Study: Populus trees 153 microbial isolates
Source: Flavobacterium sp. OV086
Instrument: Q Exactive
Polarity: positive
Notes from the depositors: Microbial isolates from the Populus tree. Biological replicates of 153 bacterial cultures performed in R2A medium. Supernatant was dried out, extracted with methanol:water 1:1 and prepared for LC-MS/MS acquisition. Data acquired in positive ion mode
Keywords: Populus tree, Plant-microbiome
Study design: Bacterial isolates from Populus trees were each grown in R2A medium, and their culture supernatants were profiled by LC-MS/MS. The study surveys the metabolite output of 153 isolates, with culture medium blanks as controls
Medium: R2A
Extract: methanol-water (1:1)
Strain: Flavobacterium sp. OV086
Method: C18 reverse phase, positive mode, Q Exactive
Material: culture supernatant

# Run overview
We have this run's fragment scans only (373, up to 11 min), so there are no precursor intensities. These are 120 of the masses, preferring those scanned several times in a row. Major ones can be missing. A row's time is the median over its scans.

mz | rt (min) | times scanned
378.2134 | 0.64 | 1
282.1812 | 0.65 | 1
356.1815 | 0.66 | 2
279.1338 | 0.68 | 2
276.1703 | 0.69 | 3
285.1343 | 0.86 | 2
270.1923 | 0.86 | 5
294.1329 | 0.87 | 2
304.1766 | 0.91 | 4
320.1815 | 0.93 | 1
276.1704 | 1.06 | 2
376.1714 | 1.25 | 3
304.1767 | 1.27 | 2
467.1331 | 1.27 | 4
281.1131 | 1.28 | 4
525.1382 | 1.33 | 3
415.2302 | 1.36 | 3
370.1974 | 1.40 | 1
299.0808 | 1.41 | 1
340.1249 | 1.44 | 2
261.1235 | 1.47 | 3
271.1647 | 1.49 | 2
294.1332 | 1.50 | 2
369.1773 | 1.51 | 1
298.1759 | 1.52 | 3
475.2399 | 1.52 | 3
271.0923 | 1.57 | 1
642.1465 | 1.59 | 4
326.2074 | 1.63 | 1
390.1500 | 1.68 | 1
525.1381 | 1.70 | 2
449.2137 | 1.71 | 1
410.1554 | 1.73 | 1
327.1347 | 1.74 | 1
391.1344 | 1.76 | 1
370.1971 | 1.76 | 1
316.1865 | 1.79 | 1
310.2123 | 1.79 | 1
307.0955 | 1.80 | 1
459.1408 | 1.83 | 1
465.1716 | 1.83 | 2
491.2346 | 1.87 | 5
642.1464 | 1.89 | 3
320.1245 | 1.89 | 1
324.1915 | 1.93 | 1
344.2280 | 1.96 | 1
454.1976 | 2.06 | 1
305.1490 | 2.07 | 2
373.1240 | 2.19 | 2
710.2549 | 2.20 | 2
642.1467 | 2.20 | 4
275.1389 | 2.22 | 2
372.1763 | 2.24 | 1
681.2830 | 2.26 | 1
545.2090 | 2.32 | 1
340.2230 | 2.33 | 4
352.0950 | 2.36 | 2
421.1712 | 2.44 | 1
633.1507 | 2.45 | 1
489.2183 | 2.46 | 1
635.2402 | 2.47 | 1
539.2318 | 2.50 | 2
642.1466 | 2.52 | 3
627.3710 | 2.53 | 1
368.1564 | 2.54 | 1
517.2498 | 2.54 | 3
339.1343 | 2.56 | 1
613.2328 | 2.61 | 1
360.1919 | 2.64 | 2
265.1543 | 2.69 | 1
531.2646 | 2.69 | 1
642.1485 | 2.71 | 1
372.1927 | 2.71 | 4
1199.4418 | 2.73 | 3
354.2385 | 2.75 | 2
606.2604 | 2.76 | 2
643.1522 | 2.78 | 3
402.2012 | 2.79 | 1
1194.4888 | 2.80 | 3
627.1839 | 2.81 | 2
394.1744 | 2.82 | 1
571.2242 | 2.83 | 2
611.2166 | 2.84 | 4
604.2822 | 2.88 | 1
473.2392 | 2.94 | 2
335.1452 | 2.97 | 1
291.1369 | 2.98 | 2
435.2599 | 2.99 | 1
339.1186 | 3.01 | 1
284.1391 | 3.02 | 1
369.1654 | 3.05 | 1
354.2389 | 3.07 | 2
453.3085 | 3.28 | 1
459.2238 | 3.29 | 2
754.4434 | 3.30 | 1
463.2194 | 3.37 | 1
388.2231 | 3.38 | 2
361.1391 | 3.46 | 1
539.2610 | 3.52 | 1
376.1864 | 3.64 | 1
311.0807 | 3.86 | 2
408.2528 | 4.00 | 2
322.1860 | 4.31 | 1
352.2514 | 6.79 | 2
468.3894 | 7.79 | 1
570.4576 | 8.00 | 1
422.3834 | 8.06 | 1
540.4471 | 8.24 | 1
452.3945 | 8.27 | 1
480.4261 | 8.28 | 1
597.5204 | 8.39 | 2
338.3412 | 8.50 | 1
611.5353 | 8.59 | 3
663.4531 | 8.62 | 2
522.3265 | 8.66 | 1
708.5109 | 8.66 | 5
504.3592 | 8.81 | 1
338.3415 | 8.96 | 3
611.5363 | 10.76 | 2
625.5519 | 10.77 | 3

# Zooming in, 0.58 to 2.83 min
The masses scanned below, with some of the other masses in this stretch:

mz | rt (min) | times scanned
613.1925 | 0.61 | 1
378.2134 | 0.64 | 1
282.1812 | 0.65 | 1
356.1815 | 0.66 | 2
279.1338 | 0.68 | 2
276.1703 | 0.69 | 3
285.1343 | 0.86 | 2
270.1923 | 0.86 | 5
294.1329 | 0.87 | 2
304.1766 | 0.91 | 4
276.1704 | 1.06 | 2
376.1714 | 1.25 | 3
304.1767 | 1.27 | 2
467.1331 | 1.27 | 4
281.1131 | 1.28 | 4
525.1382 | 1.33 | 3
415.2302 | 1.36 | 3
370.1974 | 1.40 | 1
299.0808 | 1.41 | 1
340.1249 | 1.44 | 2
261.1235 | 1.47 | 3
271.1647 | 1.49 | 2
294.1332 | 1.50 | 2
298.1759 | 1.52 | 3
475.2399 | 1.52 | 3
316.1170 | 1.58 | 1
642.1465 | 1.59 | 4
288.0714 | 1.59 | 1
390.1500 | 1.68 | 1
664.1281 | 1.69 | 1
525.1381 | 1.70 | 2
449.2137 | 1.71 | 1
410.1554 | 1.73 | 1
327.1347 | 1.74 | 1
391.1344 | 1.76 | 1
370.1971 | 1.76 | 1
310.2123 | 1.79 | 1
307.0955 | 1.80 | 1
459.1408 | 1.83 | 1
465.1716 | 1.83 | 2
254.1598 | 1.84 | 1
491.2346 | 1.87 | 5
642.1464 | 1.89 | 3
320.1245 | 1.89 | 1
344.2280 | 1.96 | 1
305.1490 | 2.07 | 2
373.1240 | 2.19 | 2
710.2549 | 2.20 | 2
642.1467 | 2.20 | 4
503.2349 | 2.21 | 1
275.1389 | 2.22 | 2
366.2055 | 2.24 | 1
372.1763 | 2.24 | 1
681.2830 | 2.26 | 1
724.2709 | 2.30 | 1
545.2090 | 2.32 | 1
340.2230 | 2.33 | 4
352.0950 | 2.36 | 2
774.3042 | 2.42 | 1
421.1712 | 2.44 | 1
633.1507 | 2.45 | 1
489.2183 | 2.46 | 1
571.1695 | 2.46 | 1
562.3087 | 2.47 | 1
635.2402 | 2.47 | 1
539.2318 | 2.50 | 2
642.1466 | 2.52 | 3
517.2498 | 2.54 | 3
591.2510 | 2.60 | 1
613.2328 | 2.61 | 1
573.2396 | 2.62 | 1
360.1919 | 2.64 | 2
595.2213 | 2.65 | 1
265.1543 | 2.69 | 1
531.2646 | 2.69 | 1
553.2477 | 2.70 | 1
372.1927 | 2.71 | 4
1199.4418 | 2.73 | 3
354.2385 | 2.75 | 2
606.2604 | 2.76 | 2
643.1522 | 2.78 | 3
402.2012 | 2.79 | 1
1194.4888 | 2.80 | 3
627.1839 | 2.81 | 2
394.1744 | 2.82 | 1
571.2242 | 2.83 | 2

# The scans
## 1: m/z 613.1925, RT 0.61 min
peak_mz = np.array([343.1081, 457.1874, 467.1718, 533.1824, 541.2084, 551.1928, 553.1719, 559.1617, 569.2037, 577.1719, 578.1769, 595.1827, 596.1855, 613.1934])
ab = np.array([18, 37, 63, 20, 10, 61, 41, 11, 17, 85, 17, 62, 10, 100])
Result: Formula candidates: C32H32ClF2N2O6+ 0.33; C29H33ClF3N2O7+ 0.33; C28H33F3N2O8P+ 0.33. Losses from the precursor: H2O to 595.1827, 2 H2O to 577.1719, CO2 to 569.2037, C2H4O2 to 553.1719.

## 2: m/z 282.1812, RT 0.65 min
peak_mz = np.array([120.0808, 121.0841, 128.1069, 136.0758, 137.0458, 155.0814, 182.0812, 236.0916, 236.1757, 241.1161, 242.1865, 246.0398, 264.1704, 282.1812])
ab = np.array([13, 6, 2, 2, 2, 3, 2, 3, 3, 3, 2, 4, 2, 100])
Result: Ion formula probably C14H24N3O3+.
Peak formulas, by exact mass: 282.1812 = C14H24N3O3+ precursor | 264.1704 = C14H22N3O2+ (H2O lost) | 236.1757 = C13H22N3O+ (CH2O2 lost) | 182.0812 = C9H12NO3+ (C5H12N2 lost) | 155.0814 = C7H11N2O2+ (C7H13NO lost) | 136.0758 = C8H10NO+ (C6H14N2O2 lost) | 128.1069 = C7H14NO+ (C7H10N2O2 lost) | 120.0808 = C8H10N+ (C6H14N2O3 lost)

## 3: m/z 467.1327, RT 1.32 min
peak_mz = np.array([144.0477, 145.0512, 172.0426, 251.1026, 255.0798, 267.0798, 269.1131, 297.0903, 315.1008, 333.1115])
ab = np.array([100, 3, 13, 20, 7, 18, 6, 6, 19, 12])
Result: Formula candidates: C17H27N2O11S+ 0.76. If C17H27N2O11S+: peaks explained: 333.1115 C13H21N2O6S+, 315.1008 C13H19N2O5S+, 297.0903 C13H17N2O4S+, 269.1131 C12H17N2O5+, 267.0798 C12H15N2O3S+, 255.0798 C11H15N2O3S+, 251.1026 C12H15N2O4+, 172.0426 C7H10NO2S+, 144.0477 C6H10NOS+.

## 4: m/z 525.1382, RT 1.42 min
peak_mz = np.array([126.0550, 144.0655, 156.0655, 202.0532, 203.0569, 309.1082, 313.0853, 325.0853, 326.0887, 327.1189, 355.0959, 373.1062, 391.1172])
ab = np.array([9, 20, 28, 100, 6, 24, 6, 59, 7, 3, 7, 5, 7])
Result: Fragments with one fitting formula: 156.0655 C7H10NO3+, 144.0655 C6H10NO3+, 126.0550 C6H8NO2+.

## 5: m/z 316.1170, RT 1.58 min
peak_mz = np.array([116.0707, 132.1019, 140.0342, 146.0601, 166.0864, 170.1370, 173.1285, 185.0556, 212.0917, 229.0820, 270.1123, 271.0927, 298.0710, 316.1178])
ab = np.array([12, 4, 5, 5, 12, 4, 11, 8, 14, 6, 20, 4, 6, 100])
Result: Formula candidates: C17H18NO5+ 0.83; C11H19N5O4P+ 0.11. If right, neutral C17H17NO5, [M+H]+. If C17H18NO5+: assigned ions: 270.1123 C16H16NO3+, 212.0917 C10H14NO4+, 166.0864 C9H12NO2+, 146.0601 C9H8NO+, 140.0342 C6H6NO3+, 116.0707 C5H10NO2+. Losses from the precursor: CH2O2 to 270.1123.

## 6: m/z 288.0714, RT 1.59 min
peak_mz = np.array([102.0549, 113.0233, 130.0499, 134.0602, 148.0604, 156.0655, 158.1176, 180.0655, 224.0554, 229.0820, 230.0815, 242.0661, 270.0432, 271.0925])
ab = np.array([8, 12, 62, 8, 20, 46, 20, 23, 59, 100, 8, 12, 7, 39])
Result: C11H14NO8+; most likely C11H13NO8 as [M+H]+. No structure assigned.
Peak formulas, by exact mass: 242.0661 = C10H12NO6+ (CH2O2 lost) | 224.0554 = C10H10NO5+ (CH2O2 + H2O lost) | 180.0655 = C9H10NO3+ (C2H4O5 lost) | 156.0655 = C7H10NO3+ (C4H4O5 lost) | 148.0604 = C5H10NO4+ (C6H4O4 lost) | 134.0602 = C8H8NO+ (C3H6O7 lost) | 130.0499 = C5H8NO3+ (C6H6O5 lost) | 113.0233 = C5H5O3+ (C6H9NO5 lost) | 102.0549 = C4H8NO2+ (C7H6O6 lost)

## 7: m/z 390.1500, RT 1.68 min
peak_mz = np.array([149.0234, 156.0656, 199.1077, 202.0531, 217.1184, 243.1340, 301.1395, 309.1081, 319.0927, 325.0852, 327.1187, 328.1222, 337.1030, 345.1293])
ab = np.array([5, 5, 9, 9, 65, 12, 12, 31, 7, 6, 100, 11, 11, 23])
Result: C15H24N3O9+; most likely C15H23N3O9 as [M+H]+. No structure assigned.
Peak formulas, by exact mass: 345.1293 = C14H21N2O8+ (CH3NO lost) | 337.1030 = C15H17N2O7+ (2 H2O + NH3 lost) | 327.1187 = C14H19N2O7+ (CH5NO2 lost) | 319.0927 = C15H15N2O6+ | 309.1081 = C14H17N2O6+ | 301.1395 = C13H21N2O6+ (C2H3NO3 lost) | 243.1340 = C11H19N2O4+ (C4H5NO5 lost) | 217.1184 = C9H17N2O4+ (C6H7NO5 lost) | 199.1077 = C9H15N2O3+ (C6H9NO6 lost) | 156.0656 = C7H10NO3+ | 149.0234 = C8H5O3+

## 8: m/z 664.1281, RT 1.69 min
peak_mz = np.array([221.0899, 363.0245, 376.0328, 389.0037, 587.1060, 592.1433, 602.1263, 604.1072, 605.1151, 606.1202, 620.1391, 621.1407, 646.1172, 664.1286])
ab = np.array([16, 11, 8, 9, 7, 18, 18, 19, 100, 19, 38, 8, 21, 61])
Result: Losses from the precursor: H2O to 646.1172, CO2 to 620.1391, C2H4O2 to 604.1072.

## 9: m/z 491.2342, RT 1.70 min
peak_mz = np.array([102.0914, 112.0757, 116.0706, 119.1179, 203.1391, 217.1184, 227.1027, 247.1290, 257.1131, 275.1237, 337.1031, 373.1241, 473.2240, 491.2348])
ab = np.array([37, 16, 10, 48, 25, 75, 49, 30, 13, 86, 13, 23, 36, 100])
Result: C20H35N4O10+; most likely C20H34N4O10 as [M+H]+. No structure assigned.
Peak formulas, by exact mass: 491.2348 = C20H35N4O10+ precursor | 473.2240 = C20H33N4O9+ (H2O lost) | 373.1241 = C15H21N2O9+ (C5H14N2O lost) | 275.1237 = C11H19N2O6+ | 257.1131 = C11H17N2O5+ | 247.1290 = C10H19N2O5+ | 227.1027 = C10H15N2O4+ | 217.1184 = C9H17N2O4+ | 203.1391 = C9H19N2O3+ | 119.1179 = C5H15N2O+ | 116.0706 = C5H10NO2+ | 112.0757 = C6H10NO+ | 102.0914 = C5H12NO+

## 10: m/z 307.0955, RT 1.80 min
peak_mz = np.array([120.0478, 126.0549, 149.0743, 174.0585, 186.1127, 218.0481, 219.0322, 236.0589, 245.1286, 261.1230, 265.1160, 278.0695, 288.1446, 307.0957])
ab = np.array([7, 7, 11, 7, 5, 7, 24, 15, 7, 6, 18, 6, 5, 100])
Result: Fragments with one fitting formula: 126.0549 C6H8NO2+.

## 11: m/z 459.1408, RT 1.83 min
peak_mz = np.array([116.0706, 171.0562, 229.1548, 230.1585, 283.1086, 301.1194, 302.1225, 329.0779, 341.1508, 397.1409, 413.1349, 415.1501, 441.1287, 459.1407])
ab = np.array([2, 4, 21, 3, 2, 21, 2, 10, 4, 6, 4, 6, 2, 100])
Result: Losses from the precursor: CO2 to 415.1501, CH2O2 to 413.1349, C6H8O6 to 283.1086. Fragments with one fitting formula: 116.0706 C5H10NO2+.

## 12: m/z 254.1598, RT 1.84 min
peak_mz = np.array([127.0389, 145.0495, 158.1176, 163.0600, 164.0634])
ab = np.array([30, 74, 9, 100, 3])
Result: Ion formula probably C10H24NO6+. Much of the strong signal is not assigned to this ion.

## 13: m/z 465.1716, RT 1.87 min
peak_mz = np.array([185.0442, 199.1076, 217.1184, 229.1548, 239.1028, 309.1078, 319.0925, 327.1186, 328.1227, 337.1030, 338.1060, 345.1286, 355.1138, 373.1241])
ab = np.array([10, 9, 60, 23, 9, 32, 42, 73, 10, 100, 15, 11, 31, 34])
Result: C18H29N2O12+; most likely C18H28N2O12 as [M+H]+. No structure assigned.
Peak formulas, by exact mass: 373.1241 = C15H21N2O9+ (C3H8O3 lost) | 355.1138 = C15H19N2O8+ | 345.1286 = C14H21N2O8+ (C4H8O4 lost) | 337.1030 = C15H17N2O7+ | 327.1186 = C14H19N2O7+ (C4H10O5 lost) | 319.0925 = C15H15N2O6+ | 239.1028 = C11H15N2O4+ | 229.1548 = C11H21N2O3+ | 217.1184 = C9H17N2O4+ | 199.1076 = C9H15N2O3+ | 185.0442 = C8H9O5+

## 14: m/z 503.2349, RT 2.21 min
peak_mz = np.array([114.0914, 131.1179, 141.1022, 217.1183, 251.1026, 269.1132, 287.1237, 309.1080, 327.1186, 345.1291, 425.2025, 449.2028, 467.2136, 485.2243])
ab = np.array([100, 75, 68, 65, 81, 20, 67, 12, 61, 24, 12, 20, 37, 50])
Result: C21H35N4O10+; most likely C21H34N4O10 as [M+H]+. No structure assigned.
Peak formulas, by exact mass: 485.2243 = C21H33N4O9+ (H2O lost) | 467.2136 = C21H31N4O8+ (2 H2O lost) | 449.2028 = C21H29N4O7+ (3 H2O lost) | 425.2025 = C19H29N4O7+ (C2H6O3 lost) | 345.1291 = C14H21N2O8+ (C7H14N2O2 lost) | 327.1186 = C14H19N2O7+ (C7H16N2O3 lost) | 309.1080 = C14H17N2O6+ (C7H18N2O4 lost) | 287.1237 = C12H19N2O6+ | 269.1132 = C12H17N2O5+ | 251.1026 = C12H15N2O4+ | 217.1183 = C9H17N2O4+ | 141.1022 = C7H13N2O+ | 131.1179 = C6H15N2O+ | 114.0914 = C6H12NO+

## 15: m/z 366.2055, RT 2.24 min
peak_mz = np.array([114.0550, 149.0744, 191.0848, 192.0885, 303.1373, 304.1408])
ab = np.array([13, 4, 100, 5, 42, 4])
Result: Formula candidates: C15H32N3O5S+ 0.73. If right, neutral C15H31N3O5S, [M+H]+. If C15H32N3O5S+: assigned product ions: 303.1373 C13H23N2O4S+, 114.0550 C5H8NO2+.

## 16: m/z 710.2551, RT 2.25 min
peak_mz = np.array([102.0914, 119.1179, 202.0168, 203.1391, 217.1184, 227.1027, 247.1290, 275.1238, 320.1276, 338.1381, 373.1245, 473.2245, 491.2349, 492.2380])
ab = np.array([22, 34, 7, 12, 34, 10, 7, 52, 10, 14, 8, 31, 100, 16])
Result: Formula candidates: C35H40N3O13+ 0.09. Fragments with one fitting formula: 119.1179 C5H15N2O+, 102.0914 C5H12NO+.

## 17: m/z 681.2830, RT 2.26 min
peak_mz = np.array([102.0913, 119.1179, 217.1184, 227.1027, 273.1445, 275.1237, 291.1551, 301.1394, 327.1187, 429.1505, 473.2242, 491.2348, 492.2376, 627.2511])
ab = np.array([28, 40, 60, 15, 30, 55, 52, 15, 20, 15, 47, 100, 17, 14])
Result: Formula candidates: C27H45N4O16+ 0.75. If right, neutral C27H44N4O16, [M+H]+. If C27H45N4O16+: fragment formulas: 627.2511 C27H39N4O13+, 429.1505 C18H25N2O10+, 327.1187 C14H19N2O7+, 301.1394 C13H21N2O6+, 291.1551 C12H23N2O6+, 275.1237 C11H19N2O6+, 273.1445 C12H21N2O5+, 227.1027 C10H15N2O4+, 217.1184 C9H17N2O4+, 119.1179 C5H15N2O+, 102.0913 C5H12NO+. Losses from the precursor: 3 H2O to 627.2511.

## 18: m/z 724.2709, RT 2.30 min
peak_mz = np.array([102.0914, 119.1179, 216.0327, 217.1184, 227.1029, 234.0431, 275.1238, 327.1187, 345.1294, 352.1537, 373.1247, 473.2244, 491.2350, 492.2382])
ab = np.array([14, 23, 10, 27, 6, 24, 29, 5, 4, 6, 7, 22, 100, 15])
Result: Formula candidates: C36H42N3O13+ 0.09. Fragments with one fitting formula: 119.1179 C5H15N2O+, 102.0914 C5H12NO+.

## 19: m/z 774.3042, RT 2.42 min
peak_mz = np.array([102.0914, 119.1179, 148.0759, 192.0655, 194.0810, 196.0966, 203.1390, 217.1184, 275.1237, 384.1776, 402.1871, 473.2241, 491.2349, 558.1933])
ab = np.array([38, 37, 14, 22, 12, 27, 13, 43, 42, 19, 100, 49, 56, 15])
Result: Fragments with one fitting formula: 119.1179 C5H15N2O+, 102.0914 C5H12NO+.

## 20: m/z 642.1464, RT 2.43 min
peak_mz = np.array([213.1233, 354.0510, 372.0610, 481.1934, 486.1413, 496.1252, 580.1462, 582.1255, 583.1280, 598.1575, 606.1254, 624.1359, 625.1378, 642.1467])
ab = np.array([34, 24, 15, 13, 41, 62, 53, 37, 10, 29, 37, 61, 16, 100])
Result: Losses from the precursor: H2O to 624.1359, 2 H2O to 606.1254, CO2 to 598.1575, C2H4O2 to 582.1255.

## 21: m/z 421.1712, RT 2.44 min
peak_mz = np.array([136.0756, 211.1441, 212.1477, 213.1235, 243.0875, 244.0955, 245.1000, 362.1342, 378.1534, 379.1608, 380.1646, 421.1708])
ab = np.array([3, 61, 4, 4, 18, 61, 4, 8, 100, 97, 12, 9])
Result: C19H25N4O7+; most likely C19H24N4O7 as [M+H]+. No structure assigned. A better scan would help confirm this.
Peak formulas, by exact mass: 421.1708 = C19H25N4O7+ precursor | 379.1608 = C17H23N4O6+ (C2H2O lost) | 378.1534 = C17H22N4O6+• | 362.1342 = C17H20N3O6+ (C2H5NO lost) | 244.0955 = C12H12N4O2+• | 243.0875 = C12H11N4O2+ (C7H14O5 lost) | 211.1441 = C11H19N2O2+
Structure candidates for C19H24N4O7 [M+H]+, most likely first: 16% CC(=O)N1c2cc(C)c(C)cc2N(CC(O)C(O)C(O)CO)c2[nH]c(=O)[nH]c(=O)c21 (in silico) | 84% not listed

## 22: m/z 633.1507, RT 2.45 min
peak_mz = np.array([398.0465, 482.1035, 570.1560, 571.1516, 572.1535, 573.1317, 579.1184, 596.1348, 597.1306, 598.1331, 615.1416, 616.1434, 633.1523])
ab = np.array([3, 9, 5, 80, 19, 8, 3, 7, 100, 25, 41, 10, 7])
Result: Formula candidates: C24H30FN4O13S+ 0.50. Losses from the precursor: H2O to 615.1416, 2 H2O to 597.1306.

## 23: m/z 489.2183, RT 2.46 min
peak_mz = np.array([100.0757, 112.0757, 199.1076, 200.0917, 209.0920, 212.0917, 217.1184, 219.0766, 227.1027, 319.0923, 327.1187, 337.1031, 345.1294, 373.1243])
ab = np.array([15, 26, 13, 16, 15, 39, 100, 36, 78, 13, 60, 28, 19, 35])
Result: Formula candidates: C20H33N4O10+ 0.15. Fragments with one fitting formula: 112.0757 C6H10NO+, 100.0757 C5H10NO+.

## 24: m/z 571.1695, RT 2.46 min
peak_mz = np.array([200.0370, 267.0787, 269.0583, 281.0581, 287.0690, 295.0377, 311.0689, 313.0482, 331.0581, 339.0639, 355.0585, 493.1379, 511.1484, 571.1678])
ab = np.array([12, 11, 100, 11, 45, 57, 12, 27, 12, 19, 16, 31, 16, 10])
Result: Formula candidates: C29H28N2NaO9+ 0.54. If right, neutral C29H28N2O9, [M+Na]+. If C29H28N2NaO9+: fragments: 355.0585 C20H12NaO5+, 339.0639 C20H12NaO4+, 331.0581 C18H12NaO5+, 313.0482 C18H10NaO4+, 311.0689 C19H12NaO3+, 287.0690 C17H12NaO3+, 281.0581 C18H10NaO2+, 267.0787 C18H12NaO+. Losses from the precursor: C2H4O2 to 511.1484.

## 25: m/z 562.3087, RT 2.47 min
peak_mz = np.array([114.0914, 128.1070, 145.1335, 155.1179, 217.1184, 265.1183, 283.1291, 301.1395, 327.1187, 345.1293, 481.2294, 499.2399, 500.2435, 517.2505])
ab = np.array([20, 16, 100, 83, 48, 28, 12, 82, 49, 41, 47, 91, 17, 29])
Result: Formula candidates: C24H44N5O10+ 0.16. Losses from the precursor: C2H7N to 517.2505. Fragments with one fitting formula: 155.1179 C8H15N2O+, 145.1335 C7H17N2O+, 128.1070 C7H14NO+, 114.0914 C6H12NO+.

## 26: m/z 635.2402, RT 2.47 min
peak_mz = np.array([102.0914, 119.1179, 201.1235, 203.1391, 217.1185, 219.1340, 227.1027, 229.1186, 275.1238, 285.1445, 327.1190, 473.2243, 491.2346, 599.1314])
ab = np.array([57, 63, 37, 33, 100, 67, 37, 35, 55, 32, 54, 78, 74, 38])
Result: Formula candidates: C25H39N4O15+ 0.12. Fragments with one fitting formula: 119.1179 C5H15N2O+, 102.0914 C5H12NO+.

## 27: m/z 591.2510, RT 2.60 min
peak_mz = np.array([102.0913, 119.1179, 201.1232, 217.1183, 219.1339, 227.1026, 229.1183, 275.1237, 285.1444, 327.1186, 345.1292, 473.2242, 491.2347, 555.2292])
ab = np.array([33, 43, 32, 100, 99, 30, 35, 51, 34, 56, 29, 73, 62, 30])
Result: C24H39N4O13+; most likely C24H38N4O13 as [M+H]+. No structure assigned.
Peak formulas, by exact mass: 555.2292 = C24H35N4O11+ (2 H2O lost) | 491.2347 = C20H35N4O10+ (C4H4O3 lost) | 345.1292 = C14H21N2O8+ | 327.1186 = C14H19N2O7+ | 285.1444 = C13H21N2O5+ | 275.1237 = C11H19N2O6+ | 229.1183 = C10H17N2O4+ | 227.1026 = C10H15N2O4+ | 219.1339 = C9H19N2O4+ | 217.1183 = C9H17N2O4+ | 201.1232 = C9H17N2O3+ | 119.1179 = C5H15N2O+ | 102.0913 = C5H12NO+

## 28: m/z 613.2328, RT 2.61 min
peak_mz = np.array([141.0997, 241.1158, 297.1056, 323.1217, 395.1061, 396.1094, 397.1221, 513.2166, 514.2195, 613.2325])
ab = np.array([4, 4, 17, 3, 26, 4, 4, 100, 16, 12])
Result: Comes out with scan 27, and the two masses fit one molecule, C24H38N4O13, as [M+H]+ there and [M+Na]+ here. That would make the ion C24H38N4NaO13+.
Peak formulas, by exact mass: 613.2325 = C24H38N4NaO13+ precursor | 513.2166 = C20H34N4NaO10+ (C4H4O3 lost) | 297.1056 = C11H18N2NaO6+ | 141.0997 = C5H14N2NaO+
Structure candidates for C24H38N4O13 [M+Na]+, most likely first: 13% O=C(O)C=CC(=O)N(O)CCCCCNC(=O)CC(O)(CC(=O)NCCCCCN(O)C(=O)CCC(=O)O)C(=O)O (in silico) | 87% not listed

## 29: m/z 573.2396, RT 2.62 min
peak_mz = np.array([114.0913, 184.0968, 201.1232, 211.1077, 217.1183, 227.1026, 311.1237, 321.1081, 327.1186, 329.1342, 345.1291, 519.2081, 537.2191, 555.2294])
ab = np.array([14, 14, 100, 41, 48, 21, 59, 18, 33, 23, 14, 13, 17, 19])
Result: Comes out with scan 27, and together they fit one molecule, C24H38N4O13, as [M+H]+ there and [M+H-H2O]+ here. That would make the ion C24H37N4O12+.
Peak formulas, by exact mass: 555.2294 = C24H35N4O11+ (H2O lost) | 537.2191 = C24H33N4O10+ (2 H2O lost) | 519.2081 = C24H31N4O9+ (3 H2O lost) | 345.1291 = C14H21N2O8+ | 329.1342 = C14H21N2O7+ | 327.1186 = C14H19N2O7+ | 321.1081 = C15H17N2O6+ | 311.1237 = C14H19N2O6+ | 227.1026 = C10H15N2O4+ | 217.1183 = C9H17N2O4+ | 211.1077 = C10H15N2O3+ | 201.1232 = C9H17N2O3+ | 184.0968 = C9H14NO3+ | 114.0913 = C6H12NO+

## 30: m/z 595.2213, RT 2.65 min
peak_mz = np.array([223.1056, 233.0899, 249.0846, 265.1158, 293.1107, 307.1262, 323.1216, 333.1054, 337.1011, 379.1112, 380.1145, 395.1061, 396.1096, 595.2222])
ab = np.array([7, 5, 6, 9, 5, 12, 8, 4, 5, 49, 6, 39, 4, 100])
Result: C24H36N4NaO12+; most likely C24H36N4O12 as [M+Na]+. No structure assigned.
Peak formulas, by exact mass: 595.2222 = C24H36N4NaO12+ precursor | 337.1011 = C13H18N2NaO7+ | 323.1216 = C13H20N2NaO6+ | 293.1107 = C12H18N2NaO5+ | 265.1158 = C11H18N2NaO4+ | 249.0846 = C10H14N2NaO4+ | 233.0899 = C10H14N2NaO3+ | 223.1056 = C9H16N2NaO3+

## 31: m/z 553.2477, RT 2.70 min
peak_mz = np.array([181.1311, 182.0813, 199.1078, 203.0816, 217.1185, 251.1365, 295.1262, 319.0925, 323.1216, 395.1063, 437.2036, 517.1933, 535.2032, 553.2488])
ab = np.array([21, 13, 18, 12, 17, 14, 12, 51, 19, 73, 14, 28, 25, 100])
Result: C23H38N4NaO10+; most likely C23H38N4O10 as [M+Na]+. No structure assigned. Another ion of the same compound would help confirm this.
Peak formulas, by exact mass: 553.2488 = C23H38N4NaO10+ precursor | 437.2036 = C20H29N4O7+ | 395.1063 = C15H20N2NaO9+ (C8H18N2O lost) | 323.1216 = C13H20N2NaO6+ | 251.1365 = C11H20N2NaO3+ | 217.1185 = C9H17N2O4+ | 203.0816 = C11H11N2O2+ | 199.1078 = C9H15N2O3+ | 182.0813 = C9H12NO3+ | 181.1311 = C8H18N2NaO+

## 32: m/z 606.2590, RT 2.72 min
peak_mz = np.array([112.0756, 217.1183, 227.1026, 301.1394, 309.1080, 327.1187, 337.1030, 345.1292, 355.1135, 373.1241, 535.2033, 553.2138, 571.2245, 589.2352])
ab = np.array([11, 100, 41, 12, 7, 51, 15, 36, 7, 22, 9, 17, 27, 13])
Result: C24H40N5O13+; most likely C24H36N4O13 as [M+NH4]+. No structure assigned. Another ion of the same compound would help confirm this.
Peak formulas, by exact mass: 589.2352 = C24H37N4O13+ (NH3 lost) | 571.2245 = C24H35N4O12+ (H2O + NH3 lost) | 553.2138 = C24H33N4O11+ (2 H2O + NH3 lost) | 535.2033 = C24H31N4O10+ | 373.1241 = C15H21N2O9+ | 355.1135 = C15H19N2O8+ | 345.1292 = C14H21N2O8+ | 337.1030 = C15H17N2O7+ | 327.1187 = C14H19N2O7+ | 309.1080 = C14H17N2O6+ | 301.1394 = C13H21N2O6+ | 227.1026 = C10H15N2O4+ | 217.1183 = C9H17N2O4+ | 112.0756 = C6H10NO+

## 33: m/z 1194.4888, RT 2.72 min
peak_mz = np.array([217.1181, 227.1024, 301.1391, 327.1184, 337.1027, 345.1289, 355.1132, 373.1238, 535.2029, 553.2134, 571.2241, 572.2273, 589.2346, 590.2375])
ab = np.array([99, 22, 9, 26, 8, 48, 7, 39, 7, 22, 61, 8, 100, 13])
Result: Comes out with scan 32, and together they fit one molecule, C24H36N4O13, as [M+NH4]+ there and [2M+NH4]+ here. So this ion is probably C48H76N9O26+.
Peak formulas, by exact mass: 301.1391 = C13H21N2O6+ | 227.1024 = C10H15N2O4+ | 217.1181 = C9H17N2O4+

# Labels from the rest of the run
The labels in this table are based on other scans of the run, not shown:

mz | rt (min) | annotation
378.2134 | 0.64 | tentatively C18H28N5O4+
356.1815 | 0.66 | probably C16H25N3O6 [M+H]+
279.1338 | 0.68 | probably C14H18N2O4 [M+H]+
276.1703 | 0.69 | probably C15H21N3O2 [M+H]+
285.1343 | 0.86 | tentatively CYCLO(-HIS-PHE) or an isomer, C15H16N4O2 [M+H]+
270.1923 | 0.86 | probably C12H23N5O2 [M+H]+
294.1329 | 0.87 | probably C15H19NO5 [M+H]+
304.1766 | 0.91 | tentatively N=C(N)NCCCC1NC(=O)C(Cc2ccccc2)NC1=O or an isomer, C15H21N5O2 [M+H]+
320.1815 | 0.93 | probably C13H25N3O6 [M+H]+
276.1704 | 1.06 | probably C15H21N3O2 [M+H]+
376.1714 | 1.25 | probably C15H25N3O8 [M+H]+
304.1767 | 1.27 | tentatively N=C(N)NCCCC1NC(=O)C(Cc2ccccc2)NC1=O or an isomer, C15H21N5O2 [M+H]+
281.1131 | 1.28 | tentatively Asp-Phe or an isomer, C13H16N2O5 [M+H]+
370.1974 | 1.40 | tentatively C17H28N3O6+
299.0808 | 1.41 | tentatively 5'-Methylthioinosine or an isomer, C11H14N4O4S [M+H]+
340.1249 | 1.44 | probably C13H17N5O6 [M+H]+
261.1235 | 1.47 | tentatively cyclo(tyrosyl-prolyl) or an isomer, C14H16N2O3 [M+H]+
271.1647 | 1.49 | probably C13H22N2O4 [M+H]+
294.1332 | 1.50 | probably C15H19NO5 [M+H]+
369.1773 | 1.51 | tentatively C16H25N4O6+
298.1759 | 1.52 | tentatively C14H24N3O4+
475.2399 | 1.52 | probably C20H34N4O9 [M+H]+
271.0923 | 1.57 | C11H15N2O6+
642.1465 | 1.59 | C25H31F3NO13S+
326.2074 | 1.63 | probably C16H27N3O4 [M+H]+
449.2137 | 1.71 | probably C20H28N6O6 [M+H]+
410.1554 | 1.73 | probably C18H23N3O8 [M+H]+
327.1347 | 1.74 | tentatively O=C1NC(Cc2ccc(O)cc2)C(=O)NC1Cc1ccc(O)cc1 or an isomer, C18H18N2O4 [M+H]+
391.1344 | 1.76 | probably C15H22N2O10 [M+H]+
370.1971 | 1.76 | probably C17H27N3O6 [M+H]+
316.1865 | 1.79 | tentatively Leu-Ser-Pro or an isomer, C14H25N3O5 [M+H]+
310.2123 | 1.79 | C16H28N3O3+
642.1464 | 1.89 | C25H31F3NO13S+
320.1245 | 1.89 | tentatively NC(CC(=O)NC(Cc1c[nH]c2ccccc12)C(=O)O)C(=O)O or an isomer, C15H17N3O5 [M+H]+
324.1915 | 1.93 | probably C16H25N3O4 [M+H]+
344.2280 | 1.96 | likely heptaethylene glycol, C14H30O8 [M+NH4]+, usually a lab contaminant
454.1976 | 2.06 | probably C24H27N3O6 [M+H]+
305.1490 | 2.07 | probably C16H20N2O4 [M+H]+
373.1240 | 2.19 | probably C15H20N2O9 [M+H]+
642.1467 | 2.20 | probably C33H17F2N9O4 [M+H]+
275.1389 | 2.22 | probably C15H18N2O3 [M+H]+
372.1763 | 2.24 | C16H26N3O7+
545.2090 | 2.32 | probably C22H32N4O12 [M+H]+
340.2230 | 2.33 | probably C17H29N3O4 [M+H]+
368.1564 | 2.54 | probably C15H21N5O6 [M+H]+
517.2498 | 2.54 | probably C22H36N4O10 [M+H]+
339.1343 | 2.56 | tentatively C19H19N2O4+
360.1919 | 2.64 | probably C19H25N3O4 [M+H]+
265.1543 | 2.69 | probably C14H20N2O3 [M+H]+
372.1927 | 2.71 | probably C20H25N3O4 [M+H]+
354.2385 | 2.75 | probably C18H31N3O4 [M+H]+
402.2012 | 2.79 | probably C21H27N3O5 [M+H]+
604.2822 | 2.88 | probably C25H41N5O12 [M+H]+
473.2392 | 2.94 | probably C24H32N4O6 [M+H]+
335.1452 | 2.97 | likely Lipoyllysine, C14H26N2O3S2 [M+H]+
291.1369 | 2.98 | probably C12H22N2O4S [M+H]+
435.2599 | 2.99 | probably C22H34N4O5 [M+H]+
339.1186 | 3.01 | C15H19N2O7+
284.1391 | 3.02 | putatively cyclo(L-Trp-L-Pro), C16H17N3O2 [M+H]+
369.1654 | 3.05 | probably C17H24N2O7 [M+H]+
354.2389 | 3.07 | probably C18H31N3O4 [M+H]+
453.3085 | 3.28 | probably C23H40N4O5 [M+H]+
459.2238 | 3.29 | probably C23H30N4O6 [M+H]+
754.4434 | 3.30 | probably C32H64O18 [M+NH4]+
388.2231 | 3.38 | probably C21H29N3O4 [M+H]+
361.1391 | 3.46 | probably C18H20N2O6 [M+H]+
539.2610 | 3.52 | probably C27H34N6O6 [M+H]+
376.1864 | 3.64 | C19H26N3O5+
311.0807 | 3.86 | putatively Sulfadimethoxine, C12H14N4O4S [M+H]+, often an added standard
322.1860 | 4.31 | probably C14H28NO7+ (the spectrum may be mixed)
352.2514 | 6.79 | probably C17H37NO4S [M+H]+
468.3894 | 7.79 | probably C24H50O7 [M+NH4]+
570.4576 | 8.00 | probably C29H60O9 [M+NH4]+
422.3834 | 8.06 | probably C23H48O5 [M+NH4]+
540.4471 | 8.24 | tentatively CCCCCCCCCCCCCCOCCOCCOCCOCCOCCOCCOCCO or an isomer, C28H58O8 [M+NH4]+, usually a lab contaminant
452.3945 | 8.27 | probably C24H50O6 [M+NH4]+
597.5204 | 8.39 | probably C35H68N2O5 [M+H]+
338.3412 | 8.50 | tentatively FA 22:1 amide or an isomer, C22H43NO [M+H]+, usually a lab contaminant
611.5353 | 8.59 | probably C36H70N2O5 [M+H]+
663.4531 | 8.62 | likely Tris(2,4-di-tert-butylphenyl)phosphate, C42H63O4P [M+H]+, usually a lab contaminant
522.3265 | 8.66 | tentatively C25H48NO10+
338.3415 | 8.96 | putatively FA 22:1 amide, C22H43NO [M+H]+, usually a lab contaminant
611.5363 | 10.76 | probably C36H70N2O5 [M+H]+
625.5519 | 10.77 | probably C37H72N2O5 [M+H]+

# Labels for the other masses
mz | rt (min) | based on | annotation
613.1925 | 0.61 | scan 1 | no label
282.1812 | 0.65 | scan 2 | tentatively C14H24N3O3+
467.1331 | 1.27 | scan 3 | no label
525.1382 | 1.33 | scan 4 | no label
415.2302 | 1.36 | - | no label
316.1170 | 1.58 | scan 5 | no label
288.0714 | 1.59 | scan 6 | probably C11H13NO8 [M+H]+
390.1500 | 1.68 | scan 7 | probably C15H23N3O9 [M+H]+
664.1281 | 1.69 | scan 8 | no label
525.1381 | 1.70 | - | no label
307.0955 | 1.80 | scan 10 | no label
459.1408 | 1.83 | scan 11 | no label
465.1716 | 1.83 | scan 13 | probably C18H28N2O12 [M+H]+
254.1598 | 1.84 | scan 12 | tentatively C10H24NO6+ (the spectrum may be mixed)
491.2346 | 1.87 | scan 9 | probably C20H34N4O10 [M+H]+
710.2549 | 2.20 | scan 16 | no label
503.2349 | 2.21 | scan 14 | probably C21H34N4O10 [M+H]+
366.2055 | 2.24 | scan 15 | no label
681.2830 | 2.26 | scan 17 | no label
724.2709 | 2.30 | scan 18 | no label
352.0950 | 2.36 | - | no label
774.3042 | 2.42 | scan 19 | no label
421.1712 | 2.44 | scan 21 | probably C19H24N4O7 [M+H]+
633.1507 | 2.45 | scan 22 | no label
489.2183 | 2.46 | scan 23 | no label
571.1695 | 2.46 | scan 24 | no label
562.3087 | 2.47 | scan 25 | no label
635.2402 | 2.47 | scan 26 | no label
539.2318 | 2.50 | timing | probably [M+Na]+ of the molecule that gives 517.2498 (C22H36N4O10)
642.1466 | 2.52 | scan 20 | no label
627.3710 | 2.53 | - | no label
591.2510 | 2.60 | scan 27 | probably C24H38N4O13 [M+H]+
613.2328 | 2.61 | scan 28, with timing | probably [M+Na]+ of the molecule that gives 591.2510 (C24H38N4O13)
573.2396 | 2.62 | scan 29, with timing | probably [M+H-H2O]+ of the molecule that gives 591.2510 (C24H38N4O13)
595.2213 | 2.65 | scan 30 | probably C24H36N4O12 [M+Na]+
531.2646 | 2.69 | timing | probably [M+H]+ of the molecule that gives 553.2477 (C23H38N4O10)
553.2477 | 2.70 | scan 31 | probably C23H38N4O10 [M+Na]+
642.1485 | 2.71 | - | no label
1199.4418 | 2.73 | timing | probably [2M+Na]+ of the molecule that gives 606.2604 (C24H36N4O13)
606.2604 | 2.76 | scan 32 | probably C24H36N4O13 [M+NH4]+
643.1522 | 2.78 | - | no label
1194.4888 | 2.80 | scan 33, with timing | probably [2M+NH4]+ of the molecule that gives 606.2604 (C24H36N4O13)
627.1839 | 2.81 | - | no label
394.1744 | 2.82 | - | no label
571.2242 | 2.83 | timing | probably [M+H-H2O]+ of the molecule that gives 606.2604 (C24H36N4O13)
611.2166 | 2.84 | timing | probably [M+Na]+ of the molecule that gives 606.2604 (C24H36N4O13)
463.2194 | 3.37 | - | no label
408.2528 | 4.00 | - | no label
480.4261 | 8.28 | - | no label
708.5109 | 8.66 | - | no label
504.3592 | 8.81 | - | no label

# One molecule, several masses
- At 2.54 min, 2 masses probably come from one molecule, C22H36N4O10: 517.2498 [M+H]+ and 539.2318 [M+Na]+.
- At 2.60 min, 3 masses probably come from one molecule, C24H38N4O13: 591.2510 [M+H]+, 613.2328 [M+Na]+ and 573.2396 [M+H-H2O]+.
- At 2.70 min, 2 masses probably come from one molecule, C23H38N4O10: 553.2477 [M+Na]+ and 531.2646 [M+H]+.
- At 2.76 min, 5 masses probably come from one molecule, C24H36N4O13: 606.2604 [M+NH4]+, 611.2166 [M+Na]+, 571.2242 [M+H-H2O]+, 1199.4418 [2M+Na]+ and 1194.4888 [2M+NH4]+.